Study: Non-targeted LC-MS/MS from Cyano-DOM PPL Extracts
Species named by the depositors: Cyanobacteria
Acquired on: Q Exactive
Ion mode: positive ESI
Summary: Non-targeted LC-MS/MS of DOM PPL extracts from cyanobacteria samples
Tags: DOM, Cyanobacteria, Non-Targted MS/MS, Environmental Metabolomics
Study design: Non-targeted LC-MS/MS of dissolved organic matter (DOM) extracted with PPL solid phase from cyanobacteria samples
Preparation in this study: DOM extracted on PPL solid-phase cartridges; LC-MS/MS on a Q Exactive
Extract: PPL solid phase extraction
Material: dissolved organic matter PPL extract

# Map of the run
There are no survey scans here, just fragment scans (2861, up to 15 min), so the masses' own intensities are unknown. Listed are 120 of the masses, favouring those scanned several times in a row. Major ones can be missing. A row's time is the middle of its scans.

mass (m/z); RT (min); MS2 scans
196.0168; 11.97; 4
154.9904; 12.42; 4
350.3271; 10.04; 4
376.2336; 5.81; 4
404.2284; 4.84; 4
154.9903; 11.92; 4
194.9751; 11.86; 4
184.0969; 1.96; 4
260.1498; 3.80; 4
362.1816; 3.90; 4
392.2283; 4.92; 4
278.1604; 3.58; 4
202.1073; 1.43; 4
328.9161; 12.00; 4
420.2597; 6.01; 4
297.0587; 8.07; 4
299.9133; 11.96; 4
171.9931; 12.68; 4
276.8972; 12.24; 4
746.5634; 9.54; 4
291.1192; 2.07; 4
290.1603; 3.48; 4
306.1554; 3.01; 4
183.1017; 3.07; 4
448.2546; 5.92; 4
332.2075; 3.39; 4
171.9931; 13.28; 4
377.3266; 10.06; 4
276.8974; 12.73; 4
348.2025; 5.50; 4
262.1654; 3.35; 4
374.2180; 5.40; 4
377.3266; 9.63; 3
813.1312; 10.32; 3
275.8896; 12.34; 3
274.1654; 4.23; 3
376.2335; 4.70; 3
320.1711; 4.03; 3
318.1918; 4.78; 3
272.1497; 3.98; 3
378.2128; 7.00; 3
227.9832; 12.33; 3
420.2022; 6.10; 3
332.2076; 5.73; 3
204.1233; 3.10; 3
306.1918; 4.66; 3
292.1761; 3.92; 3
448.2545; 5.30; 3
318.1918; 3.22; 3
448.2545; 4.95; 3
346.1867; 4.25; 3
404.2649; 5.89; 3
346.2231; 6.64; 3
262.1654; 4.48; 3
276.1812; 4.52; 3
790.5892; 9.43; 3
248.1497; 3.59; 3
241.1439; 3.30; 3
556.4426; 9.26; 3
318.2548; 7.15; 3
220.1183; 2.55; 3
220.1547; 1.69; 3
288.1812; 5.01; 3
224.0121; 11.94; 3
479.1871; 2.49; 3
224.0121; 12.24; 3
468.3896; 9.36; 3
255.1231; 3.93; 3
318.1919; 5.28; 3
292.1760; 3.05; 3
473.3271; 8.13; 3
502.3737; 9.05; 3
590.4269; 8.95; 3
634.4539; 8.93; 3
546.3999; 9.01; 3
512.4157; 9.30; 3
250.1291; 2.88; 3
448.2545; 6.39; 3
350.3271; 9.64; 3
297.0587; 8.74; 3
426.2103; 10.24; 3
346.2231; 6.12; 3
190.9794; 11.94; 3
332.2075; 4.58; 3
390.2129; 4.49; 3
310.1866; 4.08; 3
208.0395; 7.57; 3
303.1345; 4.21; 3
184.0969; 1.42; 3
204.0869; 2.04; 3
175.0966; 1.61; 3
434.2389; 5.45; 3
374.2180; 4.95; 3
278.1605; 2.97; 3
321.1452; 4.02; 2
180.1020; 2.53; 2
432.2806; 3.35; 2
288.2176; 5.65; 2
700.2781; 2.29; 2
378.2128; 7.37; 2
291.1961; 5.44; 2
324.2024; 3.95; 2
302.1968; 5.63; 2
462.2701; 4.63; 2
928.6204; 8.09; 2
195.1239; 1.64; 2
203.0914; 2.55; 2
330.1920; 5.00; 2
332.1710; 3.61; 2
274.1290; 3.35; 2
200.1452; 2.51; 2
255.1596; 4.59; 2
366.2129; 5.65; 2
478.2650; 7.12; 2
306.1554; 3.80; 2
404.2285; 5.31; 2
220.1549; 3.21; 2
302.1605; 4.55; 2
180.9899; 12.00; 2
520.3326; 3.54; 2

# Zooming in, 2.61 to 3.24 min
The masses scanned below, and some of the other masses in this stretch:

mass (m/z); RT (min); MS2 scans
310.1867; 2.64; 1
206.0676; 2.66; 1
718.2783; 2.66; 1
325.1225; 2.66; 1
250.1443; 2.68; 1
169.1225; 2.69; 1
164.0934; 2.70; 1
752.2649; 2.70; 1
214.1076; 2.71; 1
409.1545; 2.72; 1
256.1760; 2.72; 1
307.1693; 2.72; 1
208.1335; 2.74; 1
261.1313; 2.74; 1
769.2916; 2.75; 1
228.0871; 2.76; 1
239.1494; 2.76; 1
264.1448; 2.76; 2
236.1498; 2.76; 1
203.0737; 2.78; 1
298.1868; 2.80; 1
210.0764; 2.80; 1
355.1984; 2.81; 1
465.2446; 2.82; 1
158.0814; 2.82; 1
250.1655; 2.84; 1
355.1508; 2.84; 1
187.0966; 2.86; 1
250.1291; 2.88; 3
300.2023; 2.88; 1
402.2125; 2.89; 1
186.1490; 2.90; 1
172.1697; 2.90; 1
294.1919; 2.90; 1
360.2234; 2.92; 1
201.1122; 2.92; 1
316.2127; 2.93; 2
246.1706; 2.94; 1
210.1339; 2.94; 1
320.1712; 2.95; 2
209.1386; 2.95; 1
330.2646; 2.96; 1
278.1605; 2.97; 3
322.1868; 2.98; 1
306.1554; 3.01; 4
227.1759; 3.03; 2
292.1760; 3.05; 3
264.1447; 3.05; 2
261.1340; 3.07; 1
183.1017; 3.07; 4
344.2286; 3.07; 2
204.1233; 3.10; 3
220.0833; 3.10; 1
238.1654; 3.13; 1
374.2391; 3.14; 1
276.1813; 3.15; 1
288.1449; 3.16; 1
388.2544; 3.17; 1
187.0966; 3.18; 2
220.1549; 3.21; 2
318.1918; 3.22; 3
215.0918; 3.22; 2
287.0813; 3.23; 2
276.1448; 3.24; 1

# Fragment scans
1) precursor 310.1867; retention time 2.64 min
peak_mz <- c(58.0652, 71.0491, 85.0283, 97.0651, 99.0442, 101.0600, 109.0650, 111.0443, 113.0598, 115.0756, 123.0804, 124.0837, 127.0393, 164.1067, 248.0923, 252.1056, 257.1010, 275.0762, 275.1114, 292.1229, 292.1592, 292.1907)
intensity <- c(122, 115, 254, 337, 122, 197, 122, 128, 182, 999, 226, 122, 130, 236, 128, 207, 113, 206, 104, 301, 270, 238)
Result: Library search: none. No formula scored well. Low-mass fragments fit 115.0756 C6H11O2+, 109.0650 C7H9O+, 101.0600 C5H9O2+, 99.0442 C5H7O2+, 97.0651 C6H9O+, 85.0283 C4H5O2+, 58.0652 C3H8N+.

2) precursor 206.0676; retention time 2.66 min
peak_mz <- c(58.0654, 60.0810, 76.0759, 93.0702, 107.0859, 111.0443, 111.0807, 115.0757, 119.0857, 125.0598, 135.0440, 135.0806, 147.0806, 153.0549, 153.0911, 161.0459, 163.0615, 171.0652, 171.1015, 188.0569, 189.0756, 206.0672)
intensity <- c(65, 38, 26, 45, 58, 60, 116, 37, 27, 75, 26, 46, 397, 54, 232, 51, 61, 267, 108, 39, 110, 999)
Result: Ion formula probably C8H8N5O2+. The call may need more than this one scan.

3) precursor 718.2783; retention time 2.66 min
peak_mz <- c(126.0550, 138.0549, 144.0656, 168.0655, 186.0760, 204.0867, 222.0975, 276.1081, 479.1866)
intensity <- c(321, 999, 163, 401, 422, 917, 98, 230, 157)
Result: Likely formula C28H47NO20 ([M+H]+, ion C28H48NO20+). Confidence 0.89.
Peak assignments: m/z 126.0550 C6H8NO2+ | m/z 138.0549 C7H8NO2+ | m/z 144.0656 C6H10NO3+ | m/z 168.0655 C8H10NO3+ | m/z 186.0760 C8H12NO4+ | m/z 204.0867 C8H14NO5+ | m/z 222.0975 C8H16NO6+ | m/z 276.1081 C11H18NO7+

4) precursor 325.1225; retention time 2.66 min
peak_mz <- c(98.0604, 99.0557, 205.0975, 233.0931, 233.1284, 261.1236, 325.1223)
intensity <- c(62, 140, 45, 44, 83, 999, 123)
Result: Likely formula C15H20N2O4S ([M+H]+, ion C15H21N2O4S+). Confidence 0.78.
Peak assignments: m/z 98.0604 C5H8NO+ | m/z 99.0557 C4H7N2O+ | m/z 205.0975 C11H13N2O2+ | m/z 233.0931 C12H13N2O3+ | m/z 233.1284 C13H17N2O2+ | m/z 261.1236 C14H17N2O3+ | m/z 325.1223 C15H21N2O4S+ (precursor)

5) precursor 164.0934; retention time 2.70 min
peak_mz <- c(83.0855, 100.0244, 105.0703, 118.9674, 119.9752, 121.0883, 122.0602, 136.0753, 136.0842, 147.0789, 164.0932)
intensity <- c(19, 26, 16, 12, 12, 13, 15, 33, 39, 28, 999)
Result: The ion is C7H10N5+. A better scan would help confirm this.

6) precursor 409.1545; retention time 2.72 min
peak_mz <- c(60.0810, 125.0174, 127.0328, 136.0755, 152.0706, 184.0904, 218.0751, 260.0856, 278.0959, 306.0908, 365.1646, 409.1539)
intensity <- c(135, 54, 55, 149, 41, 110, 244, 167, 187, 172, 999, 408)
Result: Ion formula probably C18H25N4O5S+. Confidence 0.87.
Peak assignments: m/z 60.0810 C3H10N+ | m/z 125.0174 C5H5N2S+ | m/z 127.0328 C5H7N2S+ | m/z 136.0755 C8H10NO+ | m/z 152.0706 C8H10NO2+ | m/z 184.0904 C8H14N3S+ | m/z 218.0751 C11H12N3S+ | m/z 260.0856 C13H14N3OS+ | m/z 278.0959 C13H16N3O2S+ | m/z 306.0908 C14H16N3O3S+ | m/z 365.1646 C17H25N4O3S+ | m/z 409.1539 C18H25N4O5S+ (precursor)

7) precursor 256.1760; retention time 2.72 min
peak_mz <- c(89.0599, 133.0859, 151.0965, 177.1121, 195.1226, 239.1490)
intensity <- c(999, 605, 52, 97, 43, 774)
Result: Best structure, with high confidence: pentaethylene glycol, OCCOCCOCCOCCOCCO (C10H22O6, [M+NH4]+). Confidence 0.91.
Peak assignments: m/z 89.0599 C4H9O2+ (piece *CCOCCO) | m/z 133.0859 C6H13O3+ (piece *CCOCCOCCO) | m/z 151.0965 C6H15O4+ (piece *OCCOCCOCCO) | m/z 177.1121 C8H17O4+ (piece *CCOCCOCCOCCO) | m/z 195.1226 C8H19O5+ (piece *OCCOCCOCCOCCO) | m/z 239.1490 C10H23O6+
Candidates for C10H22O6 [M+NH4]+, with the chance of each: pentaethylene glycol, OCCOCCOCCOCCOCCO (91%) | none of these (9%)

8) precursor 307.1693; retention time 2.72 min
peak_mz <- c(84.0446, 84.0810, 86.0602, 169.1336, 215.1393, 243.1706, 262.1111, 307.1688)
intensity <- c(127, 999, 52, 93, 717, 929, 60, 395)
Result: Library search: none. Ranked ion formulas (unconfirmed): C13H27N2O4S+ 0.81. Top candidate: [M+H]+ of C13H26N2O4S. Assuming C13H27N2O4S+: assigned product ions: 262.1111 C11H20NO4S+, 243.1706 C12H23N2O3+, 215.1393 C10H19N2O3+, 169.1336 C9H17N2O+, 86.0602 C4H8NO+, 84.0810 C5H10N+, 84.0446 C4H6NO+.

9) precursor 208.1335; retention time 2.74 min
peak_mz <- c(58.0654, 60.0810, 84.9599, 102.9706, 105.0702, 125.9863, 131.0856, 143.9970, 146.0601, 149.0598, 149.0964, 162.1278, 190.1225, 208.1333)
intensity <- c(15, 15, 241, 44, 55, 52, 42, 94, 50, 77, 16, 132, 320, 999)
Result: The ion is C12H18NO2+. A better scan would help confirm this. Confidence 0.98.
Peak assignments: m/z 58.0654 C3H8N+ | m/z 60.0810 C3H10N+ | m/z 105.0702 C8H9+ | m/z 131.0856 C10H11+ | m/z 146.0601 C9H8NO+ | m/z 149.0598 C9H9O2+ | m/z 149.0964 C10H13O+ | m/z 162.1278 C11H16N+ | m/z 190.1225 C12H16NO+ | m/z 208.1333 C12H18NO2+ (precursor)

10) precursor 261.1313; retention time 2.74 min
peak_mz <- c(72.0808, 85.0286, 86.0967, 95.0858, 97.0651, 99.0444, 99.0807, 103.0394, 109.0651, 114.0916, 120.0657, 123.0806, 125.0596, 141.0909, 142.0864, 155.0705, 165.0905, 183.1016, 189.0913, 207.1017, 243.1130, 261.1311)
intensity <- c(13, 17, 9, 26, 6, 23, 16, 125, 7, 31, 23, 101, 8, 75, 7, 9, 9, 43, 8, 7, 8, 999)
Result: Comes out with scan 7, and the two masses fit one molecule, C10H22O6, as [M+NH4]+ there and [M+Na]+ here. [M+Na]+ of C10H22O6, probably pentaethylene glycol, OCCOCCOCCOCCOCCO. Another ion of the same compound would help confirm this. Confidence 0.83.
Peak assignments: m/z 85.0286 C4H5O2+ | m/z 95.0858 C7H11+ | m/z 97.0651 C6H9O+ | m/z 99.0444 C5H7O2+ | m/z 99.0807 C6H11O+ | m/z 103.0394 C4H7O3+ | m/z 109.0651 C7H9O+ | m/z 123.0806 C8H11O+ | m/z 125.0596 C7H9O2+ | m/z 141.0909 C8H13O2+ | m/z 155.0705 C8H11O3+ | m/z 165.0905 C10H13O2+ | m/z 183.1016 C10H15O3+ | m/z 261.1311 C10H22NaO6+ (precursor)

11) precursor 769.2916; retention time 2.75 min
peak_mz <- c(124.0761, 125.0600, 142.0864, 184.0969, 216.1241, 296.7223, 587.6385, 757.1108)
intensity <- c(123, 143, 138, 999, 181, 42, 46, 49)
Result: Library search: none. No formula scored well. Low-mass fragments fit 125.0600 C7H9O2+, 124.0761 C7H10NO+.

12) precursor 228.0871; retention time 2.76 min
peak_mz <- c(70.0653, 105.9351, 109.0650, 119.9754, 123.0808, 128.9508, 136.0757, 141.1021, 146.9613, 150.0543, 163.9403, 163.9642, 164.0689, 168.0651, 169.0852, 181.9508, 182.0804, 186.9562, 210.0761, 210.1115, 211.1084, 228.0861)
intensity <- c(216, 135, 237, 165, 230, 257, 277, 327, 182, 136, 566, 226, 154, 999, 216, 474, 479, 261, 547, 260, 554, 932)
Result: Likely formula C10H13NO5 ([M+H]+, ion C10H14NO5+).

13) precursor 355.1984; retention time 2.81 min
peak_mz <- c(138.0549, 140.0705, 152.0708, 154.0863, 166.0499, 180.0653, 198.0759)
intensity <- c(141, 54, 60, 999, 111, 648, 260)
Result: Ion formula probably C16H27N4O5+. Confidence 0.51.
Peak assignments: m/z 138.0549 C7H8NO2+ | m/z 140.0705 C7H10NO2+ | m/z 152.0708 C8H10NO2+ | m/z 154.0863 C8H12NO2+ | m/z 166.0499 C8H8NO3+ | m/z 180.0653 C9H10NO3+ | m/z 198.0759 C9H12NO4+

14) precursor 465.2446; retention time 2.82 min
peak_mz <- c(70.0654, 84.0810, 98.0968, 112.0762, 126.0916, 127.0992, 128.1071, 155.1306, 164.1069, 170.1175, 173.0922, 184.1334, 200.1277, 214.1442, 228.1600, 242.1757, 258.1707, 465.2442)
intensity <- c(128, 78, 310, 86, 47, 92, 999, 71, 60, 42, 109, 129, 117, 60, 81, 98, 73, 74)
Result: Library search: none. Ranked ion formulas (unconfirmed): C20H37N2O10+ 0.22. Low-mass fragments fit 112.0762 C6H10NO+, 98.0968 C6H12N+, 84.0810 C5H10N+, 70.0654 C4H8N+.

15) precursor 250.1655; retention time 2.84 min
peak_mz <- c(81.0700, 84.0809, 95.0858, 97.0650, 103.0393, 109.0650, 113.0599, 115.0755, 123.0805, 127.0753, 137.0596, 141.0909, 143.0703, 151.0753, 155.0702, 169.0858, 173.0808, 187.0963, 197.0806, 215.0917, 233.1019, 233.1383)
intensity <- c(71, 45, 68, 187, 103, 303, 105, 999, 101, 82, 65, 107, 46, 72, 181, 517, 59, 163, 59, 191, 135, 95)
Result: Likely formula C11H20O5 ([M+NH4]+, ion C11H24NO5+). Confidence 0.84.
Peak assignments: m/z 81.0700 C6H9+ | m/z 95.0858 C7H11+ | m/z 97.0650 C6H9O+ | m/z 103.0393 C4H7O3+ | m/z 109.0650 C7H9O+ | m/z 113.0599 C6H9O2+ | m/z 115.0755 C6H11O2+ | m/z 123.0805 C8H11O+ | m/z 127.0753 C7H11O2+ | m/z 137.0596 C8H9O2+ | m/z 141.0909 C8H13O2+ | m/z 151.0753 C9H11O2+ | m/z 155.0702 C8H11O3+ | m/z 169.0858 C9H13O3+ | m/z 173.0808 C8H13O4+ | m/z 187.0963 C9H15O4+ | m/z 233.1383 C11H21O5+

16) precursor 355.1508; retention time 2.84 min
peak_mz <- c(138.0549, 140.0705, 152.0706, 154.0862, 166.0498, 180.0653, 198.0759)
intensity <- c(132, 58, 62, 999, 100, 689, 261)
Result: Likely formula C16H22N2O7 ([M+H]+, ion C16H23N2O7+). A better scan would help confirm this. Confidence 0.75.
Peak assignments: m/z 138.0549 C7H8NO2+ | m/z 140.0705 C7H10NO2+ | m/z 152.0706 C8H10NO2+ | m/z 154.0862 C8H12NO2+ | m/z 166.0498 C8H8NO3+ | m/z 180.0653 C9H10NO3+ | m/z 198.0759 C9H12NO4+

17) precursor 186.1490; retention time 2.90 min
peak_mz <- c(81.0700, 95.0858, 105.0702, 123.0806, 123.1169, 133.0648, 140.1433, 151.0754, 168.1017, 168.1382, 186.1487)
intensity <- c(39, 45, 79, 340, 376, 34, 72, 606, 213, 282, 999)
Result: Likely formula C10H19NO2 ([M+H]+, ion C10H20NO2+). Confidence 0.84.
Peak assignments: m/z 81.0700 C6H9+ | m/z 95.0858 C7H11+ | m/z 105.0702 C8H9+ | m/z 123.0806 C8H11O+ | m/z 123.1169 C9H15+ | m/z 140.1433 C9H18N+ | m/z 168.1382 C10H18NO+ | m/z 186.1487 C10H20NO2+ (precursor)

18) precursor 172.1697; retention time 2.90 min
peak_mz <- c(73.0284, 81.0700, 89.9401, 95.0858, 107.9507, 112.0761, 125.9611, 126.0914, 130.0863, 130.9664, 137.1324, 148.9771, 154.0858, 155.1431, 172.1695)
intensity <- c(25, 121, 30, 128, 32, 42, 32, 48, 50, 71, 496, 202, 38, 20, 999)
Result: Ion formula probably C10H22NO+. Confidence 0.65.
Peak assignments: m/z 81.0700 C6H9+ | m/z 95.0858 C7H11+ | m/z 137.1324 C10H17+ | m/z 155.1431 C10H19O+ | m/z 172.1695 C10H22NO+ (precursor)

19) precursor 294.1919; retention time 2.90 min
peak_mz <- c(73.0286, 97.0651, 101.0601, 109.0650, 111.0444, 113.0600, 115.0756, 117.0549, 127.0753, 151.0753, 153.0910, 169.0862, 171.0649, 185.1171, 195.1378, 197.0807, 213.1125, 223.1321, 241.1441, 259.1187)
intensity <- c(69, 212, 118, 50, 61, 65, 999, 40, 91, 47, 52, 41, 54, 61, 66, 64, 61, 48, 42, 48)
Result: Likely formula C13H24O6 ([M+NH4]+, ion C13H28NO6+). Confidence 0.86.
Peak assignments: m/z 73.0286 C3H5O2+ | m/z 97.0651 C6H9O+ | m/z 101.0601 C5H9O2+ | m/z 109.0650 C7H9O+ | m/z 111.0444 C6H7O2+ | m/z 113.0600 C6H9O2+ | m/z 115.0756 C6H11O2+ | m/z 117.0549 C5H9O3+ | m/z 127.0753 C7H11O2+ | m/z 151.0753 C9H11O2+ | m/z 153.0910 C9H13O2+ | m/z 185.1171 C10H17O3+ | m/z 195.1378 C12H19O2+ | m/z 213.1125 C11H17O4+ | m/z 223.1321 C13H19O3+ | m/z 241.1441 C13H21O4+

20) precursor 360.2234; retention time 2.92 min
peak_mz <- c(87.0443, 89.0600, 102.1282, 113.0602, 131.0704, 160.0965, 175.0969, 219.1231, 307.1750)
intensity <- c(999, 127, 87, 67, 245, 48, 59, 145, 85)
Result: Ion formula probably C14H34NO9+. Another ion of the same compound would help confirm this. Confidence 0.90.
Peak assignments: m/z 87.0443 C4H7O2+ | m/z 89.0600 C4H9O2+ | m/z 102.1282 C6H16N+ | m/z 113.0602 C6H9O2+ | m/z 131.0704 C6H11O3+ | m/z 160.0965 C7H14NO3+ | m/z 175.0969 C8H15O4+ | m/z 307.1750 C14H27O7+

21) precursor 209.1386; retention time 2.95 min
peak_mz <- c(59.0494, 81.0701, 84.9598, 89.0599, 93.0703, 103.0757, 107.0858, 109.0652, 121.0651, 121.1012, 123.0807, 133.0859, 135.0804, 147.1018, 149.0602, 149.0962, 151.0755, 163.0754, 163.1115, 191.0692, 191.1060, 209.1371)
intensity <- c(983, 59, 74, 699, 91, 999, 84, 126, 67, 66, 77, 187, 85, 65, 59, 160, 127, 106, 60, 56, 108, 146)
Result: [M+H]+ of C9H20O5; a weak lead is COCCOCCOCCOCCO or something close to it. Confidence 0.52.
Peak assignments: m/z 59.0494 C3H7O+ | m/z 81.0701 C6H9+ | m/z 89.0599 C4H9O2+ | m/z 93.0703 C7H9+ | m/z 103.0757 C5H11O2+ | m/z 107.0858 C8H11+ | m/z 109.0652 C7H9O+ | m/z 121.0651 C8H9O+ | m/z 123.0807 C8H11O+ | m/z 133.0859 C6H13O3+ | m/z 147.1018 C7H15O3+ | m/z 209.1371 C9H21O5+ (precursor)
Candidates for C9H20O5 [M+H]+, with the chance of each: COCCOCCOCCOCCO (42%) | none of these (58%)

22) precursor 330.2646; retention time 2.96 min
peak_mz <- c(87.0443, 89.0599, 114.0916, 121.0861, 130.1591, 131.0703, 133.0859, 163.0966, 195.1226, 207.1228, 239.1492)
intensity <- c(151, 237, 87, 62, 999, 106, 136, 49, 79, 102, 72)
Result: Ion formula probably C18H36NO4+. Confidence 0.89.
Peak assignments: m/z 87.0443 C4H7O2+ | m/z 114.0916 C6H12NO+ | m/z 121.0861 C5H13O3+ | m/z 130.1591 C8H20N+ | m/z 131.0703 C6H11O3+ | m/z 163.0966 C7H15O4+

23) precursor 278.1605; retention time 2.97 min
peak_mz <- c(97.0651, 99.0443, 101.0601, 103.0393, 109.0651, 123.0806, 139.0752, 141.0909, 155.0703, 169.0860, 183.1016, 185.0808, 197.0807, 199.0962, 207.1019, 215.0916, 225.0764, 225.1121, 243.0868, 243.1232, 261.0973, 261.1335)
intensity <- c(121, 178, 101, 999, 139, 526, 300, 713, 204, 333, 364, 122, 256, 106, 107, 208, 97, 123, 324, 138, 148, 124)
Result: Likely formula C12H20O6 ([M+NH4]+, ion C12H24NO6+). Confidence 0.86.
Peak assignments: m/z 97.0651 C6H9O+ | m/z 99.0443 C5H7O2+ | m/z 101.0601 C5H9O2+ | m/z 103.0393 C4H7O3+ | m/z 109.0651 C7H9O+ | m/z 123.0806 C8H11O+ | m/z 139.0752 C8H11O2+ | m/z 141.0909 C8H13O2+ | m/z 169.0860 C9H13O3+ | m/z 183.1016 C10H15O3+ | m/z 185.0808 C9H13O4+ | m/z 197.0807 C10H13O4+ | m/z 199.0962 C10H15O4+ | m/z 207.1019 C12H15O3+ | m/z 215.0916 C10H15O5+ | m/z 225.1121 C12H17O4+ | m/z 243.1232 C12H19O5+ | m/z 261.1335 C12H21O6+

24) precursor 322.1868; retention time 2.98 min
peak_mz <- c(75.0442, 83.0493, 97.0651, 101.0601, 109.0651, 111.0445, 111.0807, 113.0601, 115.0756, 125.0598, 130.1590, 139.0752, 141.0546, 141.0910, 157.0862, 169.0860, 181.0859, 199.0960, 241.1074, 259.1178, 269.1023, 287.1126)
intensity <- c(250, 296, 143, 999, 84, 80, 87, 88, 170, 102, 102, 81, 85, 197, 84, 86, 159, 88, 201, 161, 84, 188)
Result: Likely formula C14H24O7 ([M+NH4]+, ion C14H28NO7+). Confidence 0.83.
Peak assignments: m/z 75.0442 C3H7O2+ | m/z 83.0493 C5H7O+ | m/z 97.0651 C6H9O+ | m/z 101.0601 C5H9O2+ | m/z 109.0651 C7H9O+ | m/z 111.0445 C6H7O2+ | m/z 111.0807 C7H11O+ | m/z 113.0601 C6H9O2+ | m/z 115.0756 C6H11O2+ | m/z 125.0598 C7H9O2+ | m/z 139.0752 C8H11O2+ | m/z 141.0546 C7H9O3+ | m/z 141.0910 C8H13O2+ | m/z 157.0862 C8H13O3+ | m/z 169.0860 C9H13O3+ | m/z 241.1074 C12H17O5+ | m/z 259.1178 C12H19O6+

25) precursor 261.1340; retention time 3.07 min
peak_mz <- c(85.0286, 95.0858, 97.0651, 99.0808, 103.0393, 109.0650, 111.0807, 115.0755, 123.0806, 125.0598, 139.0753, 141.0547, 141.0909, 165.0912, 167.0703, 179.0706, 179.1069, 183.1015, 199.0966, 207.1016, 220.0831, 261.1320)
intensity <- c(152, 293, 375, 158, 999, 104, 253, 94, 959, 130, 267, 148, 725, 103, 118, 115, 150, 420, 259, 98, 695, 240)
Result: Ion formula probably C12H21O6+. Confidence 0.72.
Peak assignments: m/z 85.0286 C4H5O2+ | m/z 95.0858 C7H11+ | m/z 97.0651 C6H9O+ | m/z 99.0808 C6H11O+ | m/z 103.0393 C4H7O3+ | m/z 109.0650 C7H9O+ | m/z 111.0807 C7H11O+ | m/z 115.0755 C6H11O2+ | m/z 123.0806 C8H11O+ | m/z 125.0598 C7H9O2+ | m/z 139.0753 C8H11O2+ | m/z 141.0547 C7H9O3+ | m/z 141.0909 C8H13O2+ | m/z 165.0912 C10H13O2+ | m/z 167.0703 C9H11O3+ | m/z 179.0706 C10H11O3+ | m/z 179.1069 C11H15O2+ | m/z 183.1015 C10H15O3+ | m/z 199.0966 C10H15O4+ | m/z 207.1016 C12H15O3+ | m/z 261.1320 C12H21O6+ (precursor)

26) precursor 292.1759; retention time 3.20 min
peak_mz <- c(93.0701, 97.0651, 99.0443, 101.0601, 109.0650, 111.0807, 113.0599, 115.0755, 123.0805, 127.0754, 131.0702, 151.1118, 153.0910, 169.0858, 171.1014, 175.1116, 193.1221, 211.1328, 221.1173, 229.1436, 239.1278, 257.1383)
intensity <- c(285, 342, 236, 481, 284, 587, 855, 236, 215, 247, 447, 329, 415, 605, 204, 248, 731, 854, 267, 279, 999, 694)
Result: Likely formula C13H22O6 ([M+NH4]+, ion C13H26NO6+). Confidence 0.86.
Peak assignments: m/z 93.0701 C7H9+ | m/z 97.0651 C6H9O+ | m/z 99.0443 C5H7O2+ | m/z 101.0601 C5H9O2+ | m/z 109.0650 C7H9O+ | m/z 111.0807 C7H11O+ | m/z 113.0599 C6H9O2+ | m/z 115.0755 C6H11O2+ | m/z 123.0805 C8H11O+ | m/z 127.0754 C7H11O2+ | m/z 131.0702 C6H11O3+ | m/z 151.1118 C10H15O+ | m/z 153.0910 C9H13O2+ | m/z 171.1014 C9H15O3+ | m/z 175.1116 C12H15O+ | m/z 193.1221 C12H17O2+ | m/z 211.1328 C12H19O3+ | m/z 221.1173 C13H17O3+ | m/z 229.1436 C12H21O4+ | m/z 239.1278 C13H19O4+ | m/z 257.1383 C13H21O5+

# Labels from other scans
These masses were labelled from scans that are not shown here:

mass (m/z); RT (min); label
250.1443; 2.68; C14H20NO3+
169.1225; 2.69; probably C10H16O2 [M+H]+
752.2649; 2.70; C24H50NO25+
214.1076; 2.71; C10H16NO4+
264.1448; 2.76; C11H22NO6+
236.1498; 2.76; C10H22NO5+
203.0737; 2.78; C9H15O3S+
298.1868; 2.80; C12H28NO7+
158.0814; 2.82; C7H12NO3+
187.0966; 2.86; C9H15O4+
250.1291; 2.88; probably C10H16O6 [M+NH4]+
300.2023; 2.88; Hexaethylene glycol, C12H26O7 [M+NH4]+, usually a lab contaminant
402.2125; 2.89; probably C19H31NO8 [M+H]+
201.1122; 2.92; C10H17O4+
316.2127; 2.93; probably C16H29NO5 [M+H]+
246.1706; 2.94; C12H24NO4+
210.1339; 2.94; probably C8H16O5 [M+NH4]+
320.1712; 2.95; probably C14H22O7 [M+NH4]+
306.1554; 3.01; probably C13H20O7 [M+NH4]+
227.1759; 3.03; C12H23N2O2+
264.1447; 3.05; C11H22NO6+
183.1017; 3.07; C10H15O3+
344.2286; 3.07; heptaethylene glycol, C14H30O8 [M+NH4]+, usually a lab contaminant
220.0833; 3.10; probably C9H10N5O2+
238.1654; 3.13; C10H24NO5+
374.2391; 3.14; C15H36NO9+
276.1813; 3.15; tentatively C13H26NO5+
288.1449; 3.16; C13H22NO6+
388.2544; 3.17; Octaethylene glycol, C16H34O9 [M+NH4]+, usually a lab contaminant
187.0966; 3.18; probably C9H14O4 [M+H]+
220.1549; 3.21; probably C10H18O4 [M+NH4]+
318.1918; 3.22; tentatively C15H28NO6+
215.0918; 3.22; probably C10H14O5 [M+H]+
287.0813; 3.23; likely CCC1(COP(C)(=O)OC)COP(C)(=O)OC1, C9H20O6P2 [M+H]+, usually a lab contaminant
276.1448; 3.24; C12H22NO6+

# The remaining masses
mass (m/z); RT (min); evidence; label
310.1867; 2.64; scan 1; unknown
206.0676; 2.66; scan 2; tentatively C8H8N5O2+
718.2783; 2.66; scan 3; probably C28H47NO20 [M+H]+
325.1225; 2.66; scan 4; probably C15H20N2O4S [M+H]+
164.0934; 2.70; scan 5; probably C7H10N5+
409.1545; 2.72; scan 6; tentatively C18H25N4O5S+
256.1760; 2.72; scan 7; pentaethylene glycol, C10H22O6 [M+NH4]+, usually a lab contaminant
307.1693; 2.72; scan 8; unknown
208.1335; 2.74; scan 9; probably C12H18NO2+
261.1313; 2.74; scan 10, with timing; probably [M+Na]+ of the molecule that gives 256.1760 (pentaethylene glycol), usually a lab contaminant
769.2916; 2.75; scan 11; unknown
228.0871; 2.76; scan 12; probably C10H13NO5 [M+H]+
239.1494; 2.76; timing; probably [M+H]+ of the molecule that gives 256.1760 (pentaethylene glycol), usually a lab contaminant
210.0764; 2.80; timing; probably [M+H-H2O]+ of the molecule that gives 228.0871 (C10H13NO5)
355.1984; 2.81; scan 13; tentatively C16H27N4O5+
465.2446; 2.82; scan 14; unknown
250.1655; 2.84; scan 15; probably C11H20O5 [M+NH4]+
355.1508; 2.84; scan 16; probably C16H22N2O7 [M+H]+
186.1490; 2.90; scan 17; probably C10H19NO2 [M+H]+
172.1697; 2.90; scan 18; tentatively C10H22NO+
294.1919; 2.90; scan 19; probably C13H24O6 [M+NH4]+
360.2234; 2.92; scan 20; tentatively C14H34NO9+
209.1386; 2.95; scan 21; tentatively COCCOCCOCCOCCO or an isomer, C9H20O5 [M+H]+, usually a lab contaminant
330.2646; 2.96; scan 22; tentatively C18H36NO4+
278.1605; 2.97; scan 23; probably C12H20O6 [M+NH4]+
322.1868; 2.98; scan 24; probably C14H24O7 [M+NH4]+
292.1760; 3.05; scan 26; probably C13H22O6 [M+NH4]+
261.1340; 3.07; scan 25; tentatively C12H21O6+
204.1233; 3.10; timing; probably [M+NH4]+ of the molecule that gives 187.0966 (C9H14O4)

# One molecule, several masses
- At 2.72 min, 3 masses probably come from one molecule, pentaethylene glycol (C10H22O6), usually a lab contaminant: 256.1760 [M+NH4]+, 239.1494 [M+H]+ and 261.1313 [M+Na]+.
- At 2.76 min, 2 masses probably come from one molecule, C10H13NO5: 228.0871 [M+H]+ and 210.0764 [M+H-H2O]+.
- At 3.18 min, 2 masses probably come from one molecule, C9H14O4: 187.0966 [M+H]+ and 204.1233 [M+NH4]+.